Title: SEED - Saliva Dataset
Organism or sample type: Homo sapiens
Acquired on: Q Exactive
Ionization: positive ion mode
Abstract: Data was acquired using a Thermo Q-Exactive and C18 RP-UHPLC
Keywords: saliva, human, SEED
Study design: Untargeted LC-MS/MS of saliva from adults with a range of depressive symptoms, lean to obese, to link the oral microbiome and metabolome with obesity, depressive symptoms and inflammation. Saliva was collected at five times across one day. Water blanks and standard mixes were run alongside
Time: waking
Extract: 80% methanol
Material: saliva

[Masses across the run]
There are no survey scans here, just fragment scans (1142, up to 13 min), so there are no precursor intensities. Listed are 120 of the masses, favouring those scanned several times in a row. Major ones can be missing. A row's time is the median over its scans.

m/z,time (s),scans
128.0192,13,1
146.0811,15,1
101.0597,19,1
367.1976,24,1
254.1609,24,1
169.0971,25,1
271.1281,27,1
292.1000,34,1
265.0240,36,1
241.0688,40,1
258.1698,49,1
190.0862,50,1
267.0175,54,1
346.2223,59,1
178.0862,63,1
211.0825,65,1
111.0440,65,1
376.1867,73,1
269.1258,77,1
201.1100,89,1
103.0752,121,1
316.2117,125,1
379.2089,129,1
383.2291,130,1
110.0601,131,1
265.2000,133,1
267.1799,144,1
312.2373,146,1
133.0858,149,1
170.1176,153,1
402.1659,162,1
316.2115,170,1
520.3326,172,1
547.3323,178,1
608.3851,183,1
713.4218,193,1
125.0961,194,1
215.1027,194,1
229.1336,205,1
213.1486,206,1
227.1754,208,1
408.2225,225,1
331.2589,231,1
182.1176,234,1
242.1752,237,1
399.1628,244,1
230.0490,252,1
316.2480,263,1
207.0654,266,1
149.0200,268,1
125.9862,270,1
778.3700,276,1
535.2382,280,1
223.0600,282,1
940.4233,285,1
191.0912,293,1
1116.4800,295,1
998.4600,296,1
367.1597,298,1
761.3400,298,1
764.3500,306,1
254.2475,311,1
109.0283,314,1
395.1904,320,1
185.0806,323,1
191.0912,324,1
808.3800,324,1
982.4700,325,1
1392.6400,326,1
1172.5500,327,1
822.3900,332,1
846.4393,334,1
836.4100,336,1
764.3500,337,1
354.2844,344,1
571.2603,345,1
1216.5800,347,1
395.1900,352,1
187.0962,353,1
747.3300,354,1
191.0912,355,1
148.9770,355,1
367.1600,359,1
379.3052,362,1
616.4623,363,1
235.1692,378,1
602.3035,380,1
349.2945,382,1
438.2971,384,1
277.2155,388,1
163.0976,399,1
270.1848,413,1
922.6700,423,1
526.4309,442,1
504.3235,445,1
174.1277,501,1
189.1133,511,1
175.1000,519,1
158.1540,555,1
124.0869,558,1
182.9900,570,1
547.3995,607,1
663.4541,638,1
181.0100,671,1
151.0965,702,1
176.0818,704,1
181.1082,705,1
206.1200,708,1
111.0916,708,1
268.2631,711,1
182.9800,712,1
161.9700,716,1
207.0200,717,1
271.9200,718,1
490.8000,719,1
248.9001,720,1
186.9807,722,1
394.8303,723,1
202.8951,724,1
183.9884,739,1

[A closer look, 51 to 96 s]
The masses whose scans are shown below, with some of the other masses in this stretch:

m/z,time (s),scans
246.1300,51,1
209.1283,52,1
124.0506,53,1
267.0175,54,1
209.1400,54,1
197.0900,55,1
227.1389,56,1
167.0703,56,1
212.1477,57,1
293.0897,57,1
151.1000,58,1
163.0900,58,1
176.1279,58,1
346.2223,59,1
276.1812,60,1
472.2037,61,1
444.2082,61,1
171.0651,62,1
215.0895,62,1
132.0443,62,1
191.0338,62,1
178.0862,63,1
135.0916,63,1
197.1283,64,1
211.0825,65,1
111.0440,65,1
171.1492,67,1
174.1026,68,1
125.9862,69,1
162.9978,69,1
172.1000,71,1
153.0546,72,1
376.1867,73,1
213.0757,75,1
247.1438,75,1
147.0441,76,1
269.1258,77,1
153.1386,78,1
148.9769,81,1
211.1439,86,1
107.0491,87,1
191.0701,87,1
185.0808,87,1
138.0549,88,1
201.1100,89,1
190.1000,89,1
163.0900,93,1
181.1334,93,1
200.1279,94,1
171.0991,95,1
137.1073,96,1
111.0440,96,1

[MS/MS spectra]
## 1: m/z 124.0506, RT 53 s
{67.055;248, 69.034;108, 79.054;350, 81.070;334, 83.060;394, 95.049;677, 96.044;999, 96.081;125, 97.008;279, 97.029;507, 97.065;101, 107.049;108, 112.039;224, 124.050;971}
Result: Tentative composition C5H6N3O+.

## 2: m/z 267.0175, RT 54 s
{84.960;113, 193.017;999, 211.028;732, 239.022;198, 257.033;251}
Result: Likely metal adduct ion.

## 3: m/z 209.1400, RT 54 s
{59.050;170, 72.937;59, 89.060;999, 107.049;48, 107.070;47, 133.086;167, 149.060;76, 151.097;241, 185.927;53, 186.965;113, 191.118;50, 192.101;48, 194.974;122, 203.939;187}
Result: Low-mass fragments fit 133.086 C6H13O3+, 89.060 C4H9O2+, 59.050 C3H7O+. Formula: undetermined. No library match.

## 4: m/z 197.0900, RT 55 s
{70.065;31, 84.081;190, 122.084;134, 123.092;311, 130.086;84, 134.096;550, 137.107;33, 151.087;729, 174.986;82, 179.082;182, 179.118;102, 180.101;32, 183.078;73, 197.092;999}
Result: Ion C9H13N2O3+, likely [M+H]+ of C9H12N2O3; structure open.
Assigned peaks: m/z 70.065 C4H8N+; m/z 84.081 C5H10N+; m/z 122.084 C7H10N2+•; m/z 123.092 C7H11N2+; m/z 130.086 C6H12NO2+; m/z 151.087 C8H11N2O+; m/z 179.082 C9H11N2O2+; m/z 197.092 C9H13N2O3+ (precursor)

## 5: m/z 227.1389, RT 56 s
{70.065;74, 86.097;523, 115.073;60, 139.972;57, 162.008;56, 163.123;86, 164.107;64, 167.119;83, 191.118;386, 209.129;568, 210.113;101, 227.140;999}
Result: Ion formula C11H19N2O3+; adduct and structure open.
Possible structures for C11H18N2O3 [M+H]+ (probability): CC(C)CC1N=C(O)C2CCC(O)N2C1=O 0.15; O=C(O)CCCCC1CCC2NC(=O)NC12 0.03; other 0.82
Assigned peaks: m/z 70.065 C4H8N+; m/z 86.097 C5H12N+; m/z 163.123 C10H15N2+; m/z 164.107 C10H14NO+; m/z 191.118 C11H15N2O+; m/z 209.129 C11H17N2O2+; m/z 210.113 C11H16NO3+; m/z 227.140 C11H19N2O3+ (precursor)

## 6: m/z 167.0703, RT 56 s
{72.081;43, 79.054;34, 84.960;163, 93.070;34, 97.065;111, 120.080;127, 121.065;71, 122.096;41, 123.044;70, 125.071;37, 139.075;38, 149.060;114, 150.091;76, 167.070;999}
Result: Losses from the precursor: H2O to 149.060, CO to 139.075, CH2O2 to 121.065, C2H2O3 to 93.070. Low-mass fragments fit 125.071 C6H9N2O+, 121.065 C8H9O+, 97.065 C6H9O+, 93.070 C7H9+, 79.054 C6H7+. Formula: undetermined. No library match.

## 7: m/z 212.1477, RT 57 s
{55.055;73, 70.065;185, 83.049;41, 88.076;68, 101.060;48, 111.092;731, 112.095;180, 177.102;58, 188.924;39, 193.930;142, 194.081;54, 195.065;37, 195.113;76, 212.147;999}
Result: Low-mass fragments fit 70.065 C4H8N+, 55.055 C4H7+. Formula: undetermined. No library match.

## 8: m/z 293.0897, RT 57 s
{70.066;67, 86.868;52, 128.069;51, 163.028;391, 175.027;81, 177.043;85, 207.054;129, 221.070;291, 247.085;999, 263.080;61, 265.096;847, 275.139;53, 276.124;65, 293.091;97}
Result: Losses from the precursor: CO to 265.096, CH2O2 to 247.085. Low-mass fragments fit 70.066 C4H8N+. Formula: undetermined. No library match.

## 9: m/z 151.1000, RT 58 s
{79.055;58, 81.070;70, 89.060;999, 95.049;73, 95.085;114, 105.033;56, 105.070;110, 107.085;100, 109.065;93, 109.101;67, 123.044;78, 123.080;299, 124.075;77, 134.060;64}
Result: Low-mass fragments fit 123.080 C8H11O+, 109.101 C8H13+, 109.065 C7H9O+, 107.085 C8H11+, 105.070 C8H9+, 95.085 C7H11+, 95.049 C6H7O+, 81.070 C6H9+, 79.055 C6H7+. Formula: undetermined. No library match.

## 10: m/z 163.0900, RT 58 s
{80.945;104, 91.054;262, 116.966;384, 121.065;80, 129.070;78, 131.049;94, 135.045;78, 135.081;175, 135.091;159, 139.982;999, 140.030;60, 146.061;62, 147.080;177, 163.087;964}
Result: Formula: undetermined. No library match.

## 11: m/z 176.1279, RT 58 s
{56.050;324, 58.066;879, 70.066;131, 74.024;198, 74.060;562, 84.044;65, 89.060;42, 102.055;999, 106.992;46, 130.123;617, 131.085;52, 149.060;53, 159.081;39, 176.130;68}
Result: Tentatively 2-amino-4-butoxybutanoic acid, CCCCOCCC(N)C(=O)O (C8H17NO3, [M+H]+). Class: Carboxylic acids and derivatives.
Possible structures for C8H17NO3 [M+H]+ (probability): 2-amino-4-butoxybutanoic acid, CCCCOCCC(N)C(=O)O 0.54; other 0.46
Assigned peaks: m/z 56.050 C3H6N+; m/z 58.066 C3H8N+; m/z 70.066 C4H8N+; m/z 74.024 C2H4NO2+; m/z 74.060 C3H8NO+; m/z 84.044 C4H6NO+; m/z 89.060 C4H9O2+; m/z 102.055 C4H8NO2+; m/z 130.123 C7H16NO+

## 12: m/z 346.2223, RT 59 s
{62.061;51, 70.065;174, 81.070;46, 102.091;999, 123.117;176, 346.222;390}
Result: Ion formula C17H32NO6+; adduct and structure open.
Assigned peaks: m/z 62.061 C2H8NO+; m/z 70.065 C4H8N+; m/z 81.070 C6H9+; m/z 102.091 C5H12NO+; m/z 123.117 C9H15+; m/z 346.222 C17H32NO6+ (precursor)

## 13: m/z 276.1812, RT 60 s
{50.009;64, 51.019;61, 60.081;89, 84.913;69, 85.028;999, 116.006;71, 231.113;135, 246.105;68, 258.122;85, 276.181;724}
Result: [M+H]+ of CAR 6:0;O, C13H25NO5 (rule-based lipid annotation). The places of the oxygens and of any double bond are not determined.
Assigned peaks: m/z 60.081 C3H10N+; m/z 85.028 C4H5O2+; m/z 276.181 C13H26NO5+ (precursor)

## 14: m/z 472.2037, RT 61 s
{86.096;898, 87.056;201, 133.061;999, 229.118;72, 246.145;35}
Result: Tentative composition C19H30N5O9+.
Possible structures for C19H29N5O9 [M+H]+ (probability): CC(C)CC(NC(=O)C(CC(=O)O)NC(=O)C1CCC(=O)N1)C(=O)NC(CC(N)=O)C(=O)O (in silico) 0.15; other 0.85
Assigned peaks: m/z 86.096 C5H12N+; m/z 87.056 C3H7N2O+; m/z 133.061 C4H9N2O3+; m/z 229.118 C10H17N2O4+

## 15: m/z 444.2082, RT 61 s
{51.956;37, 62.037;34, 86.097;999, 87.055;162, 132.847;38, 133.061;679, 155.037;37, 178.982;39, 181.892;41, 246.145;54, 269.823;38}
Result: Ion C18H30N5O8+, likely [M+H]+ of C18H29N5O8; structure open.
Possible structures for C18H29N5O8 [M+H]+ (probability): CC(C)CC(NC(=O)C(CO)NC(=O)C1CCC(=O)N1)C(=O)NC(CC(N)=O)C(=O)O (in silico) 0.16; other 0.84
Assigned peaks: m/z 86.097 C5H12N+; m/z 87.055 C3H7N2O+; m/z 133.061 C4H9N2O3+; m/z 246.145 C10H20N3O4+

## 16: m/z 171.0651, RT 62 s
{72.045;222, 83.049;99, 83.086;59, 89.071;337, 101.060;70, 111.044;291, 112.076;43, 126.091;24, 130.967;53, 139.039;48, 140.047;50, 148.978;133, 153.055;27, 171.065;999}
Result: Ion C8H11O4+, likely [M+H]+ of C8H10O4; structure open.

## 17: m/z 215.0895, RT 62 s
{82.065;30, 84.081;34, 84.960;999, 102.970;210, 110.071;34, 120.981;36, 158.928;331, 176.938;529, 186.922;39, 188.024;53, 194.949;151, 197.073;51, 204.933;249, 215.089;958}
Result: Likely inorganic or metal-containing ion.

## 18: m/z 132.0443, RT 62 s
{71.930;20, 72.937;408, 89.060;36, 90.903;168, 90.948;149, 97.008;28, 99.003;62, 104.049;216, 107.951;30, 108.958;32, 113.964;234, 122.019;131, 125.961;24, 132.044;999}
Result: Tentative composition C8H6NO+. Another ion of the same compound would help confirm this.

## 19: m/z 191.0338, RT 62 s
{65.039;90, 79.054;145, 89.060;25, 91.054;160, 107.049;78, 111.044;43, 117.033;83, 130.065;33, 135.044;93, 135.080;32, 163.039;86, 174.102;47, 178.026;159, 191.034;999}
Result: Ion C10H7O4+, likely [M+H]+ of C10H6O4; structure open.
Assigned peaks: m/z 91.054 C7H7+; m/z 107.049 C7H7O+; m/z 117.033 C8H5O+; m/z 135.044 C8H7O2+; m/z 163.039 C9H7O3+; m/z 178.026 C9H6O4+•; m/z 191.034 C10H7O4+ (precursor)

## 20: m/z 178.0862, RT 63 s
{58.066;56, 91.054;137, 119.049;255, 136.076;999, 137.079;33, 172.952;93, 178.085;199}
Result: Ion C10H12NO2+, likely [M+H]+ of C10H11NO2; structure open.
Assigned peaks: m/z 58.066 C3H8N+; m/z 91.054 C7H7+; m/z 119.049 C8H7O+; m/z 136.076 C8H10NO+; m/z 178.085 C10H12NO2+ (precursor)

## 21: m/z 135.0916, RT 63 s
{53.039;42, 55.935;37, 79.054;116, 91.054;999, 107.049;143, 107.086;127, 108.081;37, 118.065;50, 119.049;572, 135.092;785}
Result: Ion formula C8H11N2+; adduct and structure open.
Assigned peaks: m/z 53.039 C4H5+; m/z 79.054 C6H7+; m/z 91.054 C7H7+; m/z 118.065 C8H8N+; m/z 135.092 C8H11N2+ (precursor)

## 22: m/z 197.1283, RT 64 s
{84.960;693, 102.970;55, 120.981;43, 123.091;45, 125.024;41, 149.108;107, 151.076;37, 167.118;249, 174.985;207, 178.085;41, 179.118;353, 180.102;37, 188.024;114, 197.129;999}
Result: Ion C10H17N2O2+, likely [M+H]+ of C10H16N2O2; structure open.

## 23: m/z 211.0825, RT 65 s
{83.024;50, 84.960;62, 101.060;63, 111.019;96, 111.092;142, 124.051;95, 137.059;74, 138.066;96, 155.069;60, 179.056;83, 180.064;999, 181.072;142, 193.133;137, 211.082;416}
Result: Ion C8H11N4O3+, likely [M+H]+ of C8H10N4O3; structure open.
Possible structures for C8H10N4O3 [M+H]+ (probability): COn1c(=O)c2c(ncn2C)n(C)c1=O (in silico) 0.15; 1-methoxy-3,8-dimethyl-7H-purine-2,6-dione, COn1c(=O)c2[nH]c(C)nc2n(C)c1=O 0.07; 6-methoxy-1,4-dimethylpyrazolo[4,5-d]pyrimidine-5,7-dione, COn1c(=O)c2c(cnn2C)n(C)c1=O 0.05; other 0.73
Assigned peaks: m/z 83.024 C3H3N2O+; m/z 101.060 C5H9O2+; m/z 111.019 C4H3N2O2+; m/z 111.092 C6H11N2+; m/z 124.051 C5H6N3O+; m/z 138.066 C6H8N3O+; m/z 179.056 C7H7N4O2+; m/z 180.064 C7H8N4O2+•; m/z 181.072 C7H9N4O2+; m/z 211.082 C8H11N4O3+ (precursor)

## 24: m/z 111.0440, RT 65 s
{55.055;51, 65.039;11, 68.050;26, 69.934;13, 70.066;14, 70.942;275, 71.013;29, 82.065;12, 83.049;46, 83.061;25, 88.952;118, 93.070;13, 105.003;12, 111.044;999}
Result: Ion C6H7O2+, likely [M+H]+ of C6H6O2; structure open.

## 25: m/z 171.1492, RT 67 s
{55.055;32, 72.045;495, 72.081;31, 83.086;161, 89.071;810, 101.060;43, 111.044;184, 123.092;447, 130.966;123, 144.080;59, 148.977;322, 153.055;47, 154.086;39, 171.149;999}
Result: Ion C9H19N2O+, likely [M+H]+ of C9H18N2O; structure open.
Possible structures for C9H18N2O [M+H]+ (probability): 3-Cyclohexyl-1,1-dimethylurea, CN(C)C(=O)NC1CCCCC1 0.31; other 0.69
Assigned peaks: m/z 72.045 C3H6NO+; m/z 83.086 C6H11+; m/z 89.071 C3H9N2O+; m/z 123.092 C7H11N2+; m/z 171.149 C9H19N2O+ (precursor)

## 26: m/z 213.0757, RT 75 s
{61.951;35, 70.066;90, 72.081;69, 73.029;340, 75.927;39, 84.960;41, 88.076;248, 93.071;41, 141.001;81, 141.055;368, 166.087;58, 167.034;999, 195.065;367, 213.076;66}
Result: Ion C10H13O5+, likely [M+H]+ of C10H12O5; structure open. Class: Organooxygen compounds.
Possible structures for C10H12O5 [M+H]+ (probability): COc1cc(C(=O)CCO)cc(O)c1O (in silico) 0.19; 5-(1,3-dioxolan-2-yl)-3-methoxybenzene-1,2-diol, COc1cc(C2OCCO2)cc(O)c1O 0.06; other 0.75
Assigned peaks: m/z 73.029 C3H5O2+; m/z 141.055 C7H9O3+; m/z 167.034 C8H7O4+; m/z 195.065 C10H11O4+; m/z 213.076 C10H13O5+ (precursor)

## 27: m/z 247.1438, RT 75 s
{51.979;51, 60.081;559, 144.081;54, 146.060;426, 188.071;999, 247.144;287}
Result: [M]+ of C14H19N2O2: Hypaphorine, C[N+](C)(C)C(Cc1c[nH]c2ccccc12)C(=O)O. Class: Carboxylic acids and derivatives.
Possible structures for C14H19N2O2 [M]+ (probability): Hypaphorine, C[N+](C)(C)C(Cc1c[nH]c2ccccc12)C(=O)O 0.90; other 0.10
Assigned peaks: m/z 60.081 C3H10N+ protonated trimethylamine; m/z 144.081 C10H10N+; m/z 146.060 C9H8NO+; m/z 188.071 C11H10NO2+; m/z 247.144 C14H19N2O2+ (precursor)

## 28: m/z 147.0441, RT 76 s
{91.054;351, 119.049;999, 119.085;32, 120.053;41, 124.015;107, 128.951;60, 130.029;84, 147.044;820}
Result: Ion formula C9H7O2+; adduct and structure open.
Assigned peaks: m/z 91.054 C7H7+; m/z 119.049 C8H7O+; m/z 147.044 C9H7O2+ (precursor)

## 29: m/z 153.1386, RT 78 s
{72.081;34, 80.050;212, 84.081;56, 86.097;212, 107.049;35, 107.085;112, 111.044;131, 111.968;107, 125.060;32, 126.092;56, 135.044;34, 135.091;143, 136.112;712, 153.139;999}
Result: Ion formula C9H17N2+; adduct and structure open.
Assigned peaks: m/z 72.081 C4H10N+; m/z 80.050 C5H6N+; m/z 84.081 C5H10N+; m/z 86.097 C5H12N+; m/z 107.085 C8H11+; m/z 136.112 C9H14N+; m/z 153.139 C9H17N2+ (precursor)

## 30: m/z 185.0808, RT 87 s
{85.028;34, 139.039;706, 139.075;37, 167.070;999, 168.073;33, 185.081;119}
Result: Ion C9H13O4+, likely [M+H]+ of C9H12O4; structure open.
Possible structures for C9H12O4 [M+H]+ (probability): 3-hydroxy-2-(3-hydroxypropyl)-6-methylpyran-4-one, Cc1cc(=O)c(O)c(CCCO)o1 0.11; 3-hydroxy-2-(2-hydroxypropyl)-6-methylpyran-4-one, Cc1cc(=O)c(O)c(CC(C)O)o1 0.11; Cc1cc(O)c(CC(C)O)c(=O)o1 (in silico) 0.06; other 0.72
Assigned peaks: m/z 139.039 C7H7O3+; m/z 167.070 C9H11O3+; m/z 185.081 C9H13O4+ (precursor)

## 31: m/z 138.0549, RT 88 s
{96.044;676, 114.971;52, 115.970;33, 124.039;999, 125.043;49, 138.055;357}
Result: Ion formula C7H8NO2+; adduct and structure open. Class: Pyridines and derivatives.
Assigned peaks: m/z 96.044 C5H6NO+; m/z 124.039 C6H6NO2+; m/z 138.055 C7H8NO2+ (precursor)

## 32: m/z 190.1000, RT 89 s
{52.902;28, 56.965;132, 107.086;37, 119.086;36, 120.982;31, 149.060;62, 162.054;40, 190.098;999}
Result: Low-mass fragments fit 119.086 C9H11+. Formula: undetermined. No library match.

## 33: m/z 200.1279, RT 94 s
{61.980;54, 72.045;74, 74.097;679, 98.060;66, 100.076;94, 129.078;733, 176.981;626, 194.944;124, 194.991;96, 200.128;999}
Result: Ion formula C10H18NO3+; adduct and structure open.
Assigned peaks: m/z 72.045 C3H6NO+; m/z 74.097 C4H12N+; m/z 98.060 C5H8NO+; m/z 100.076 C5H10NO+; m/z 200.128 C10H18NO3+ (precursor)

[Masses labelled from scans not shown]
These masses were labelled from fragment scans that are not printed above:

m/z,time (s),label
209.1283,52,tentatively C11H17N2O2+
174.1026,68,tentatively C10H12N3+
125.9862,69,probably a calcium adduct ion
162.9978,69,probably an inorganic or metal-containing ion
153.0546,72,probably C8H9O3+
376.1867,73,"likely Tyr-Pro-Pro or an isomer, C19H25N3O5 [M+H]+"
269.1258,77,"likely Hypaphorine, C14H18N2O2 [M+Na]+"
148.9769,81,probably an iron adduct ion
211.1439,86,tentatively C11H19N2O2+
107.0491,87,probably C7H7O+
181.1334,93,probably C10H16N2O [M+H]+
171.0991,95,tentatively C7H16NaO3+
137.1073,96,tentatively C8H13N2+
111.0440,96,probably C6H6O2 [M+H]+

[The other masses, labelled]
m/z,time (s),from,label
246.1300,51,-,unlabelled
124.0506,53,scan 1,tentatively C5H6N3O+
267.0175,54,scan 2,probably a metal adduct ion
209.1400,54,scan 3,unlabelled
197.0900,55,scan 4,probably C9H12N2O3 [M+H]+
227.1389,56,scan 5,C11H19N2O3+
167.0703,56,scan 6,unlabelled
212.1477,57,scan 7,unlabelled
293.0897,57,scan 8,unlabelled
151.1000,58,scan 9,unlabelled
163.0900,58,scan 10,unlabelled
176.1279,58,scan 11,"tentatively 2-amino-4-butoxybutanoic acid, C8H17NO3 [M+H]+"
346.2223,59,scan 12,C17H32NO6+
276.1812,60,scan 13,"CAR 6:0;O, C13H25NO5 [M+H]+"
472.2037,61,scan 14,tentatively C19H30N5O9+
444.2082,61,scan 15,probably C18H29N5O8 [M+H]+
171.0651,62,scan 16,probably C8H10O4 [M+H]+
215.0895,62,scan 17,probably an inorganic or metal-containing ion
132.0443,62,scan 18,tentatively C8H6NO+
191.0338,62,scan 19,probably C10H6O4 [M+H]+
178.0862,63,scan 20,probably C10H11NO2 [M+H]+
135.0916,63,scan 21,C8H11N2+
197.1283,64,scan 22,probably C10H16N2O2 [M+H]+
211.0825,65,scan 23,probably C8H10N4O3 [M+H]+
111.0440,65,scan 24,probably C6H6O2 [M+H]+
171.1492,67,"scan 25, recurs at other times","probably C9H18N2O [M+H]+ (perhaps background, or a peak's tail)"
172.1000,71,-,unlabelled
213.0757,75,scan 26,probably C10H12O5 [M+H]+
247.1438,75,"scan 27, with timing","Hypaphorine, C14H19N2O2 [M]+, though it may just be [M+H]+ of the molecule that gives 269.1258 (likely Hypaphorine)"
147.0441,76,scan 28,C9H7O2+
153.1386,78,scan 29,C9H17N2+
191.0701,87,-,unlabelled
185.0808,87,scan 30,probably C9H12O4 [M+H]+
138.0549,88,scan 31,C7H8NO2+
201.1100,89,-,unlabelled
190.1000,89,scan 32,unlabelled
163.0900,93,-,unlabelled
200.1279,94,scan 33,C10H18NO3+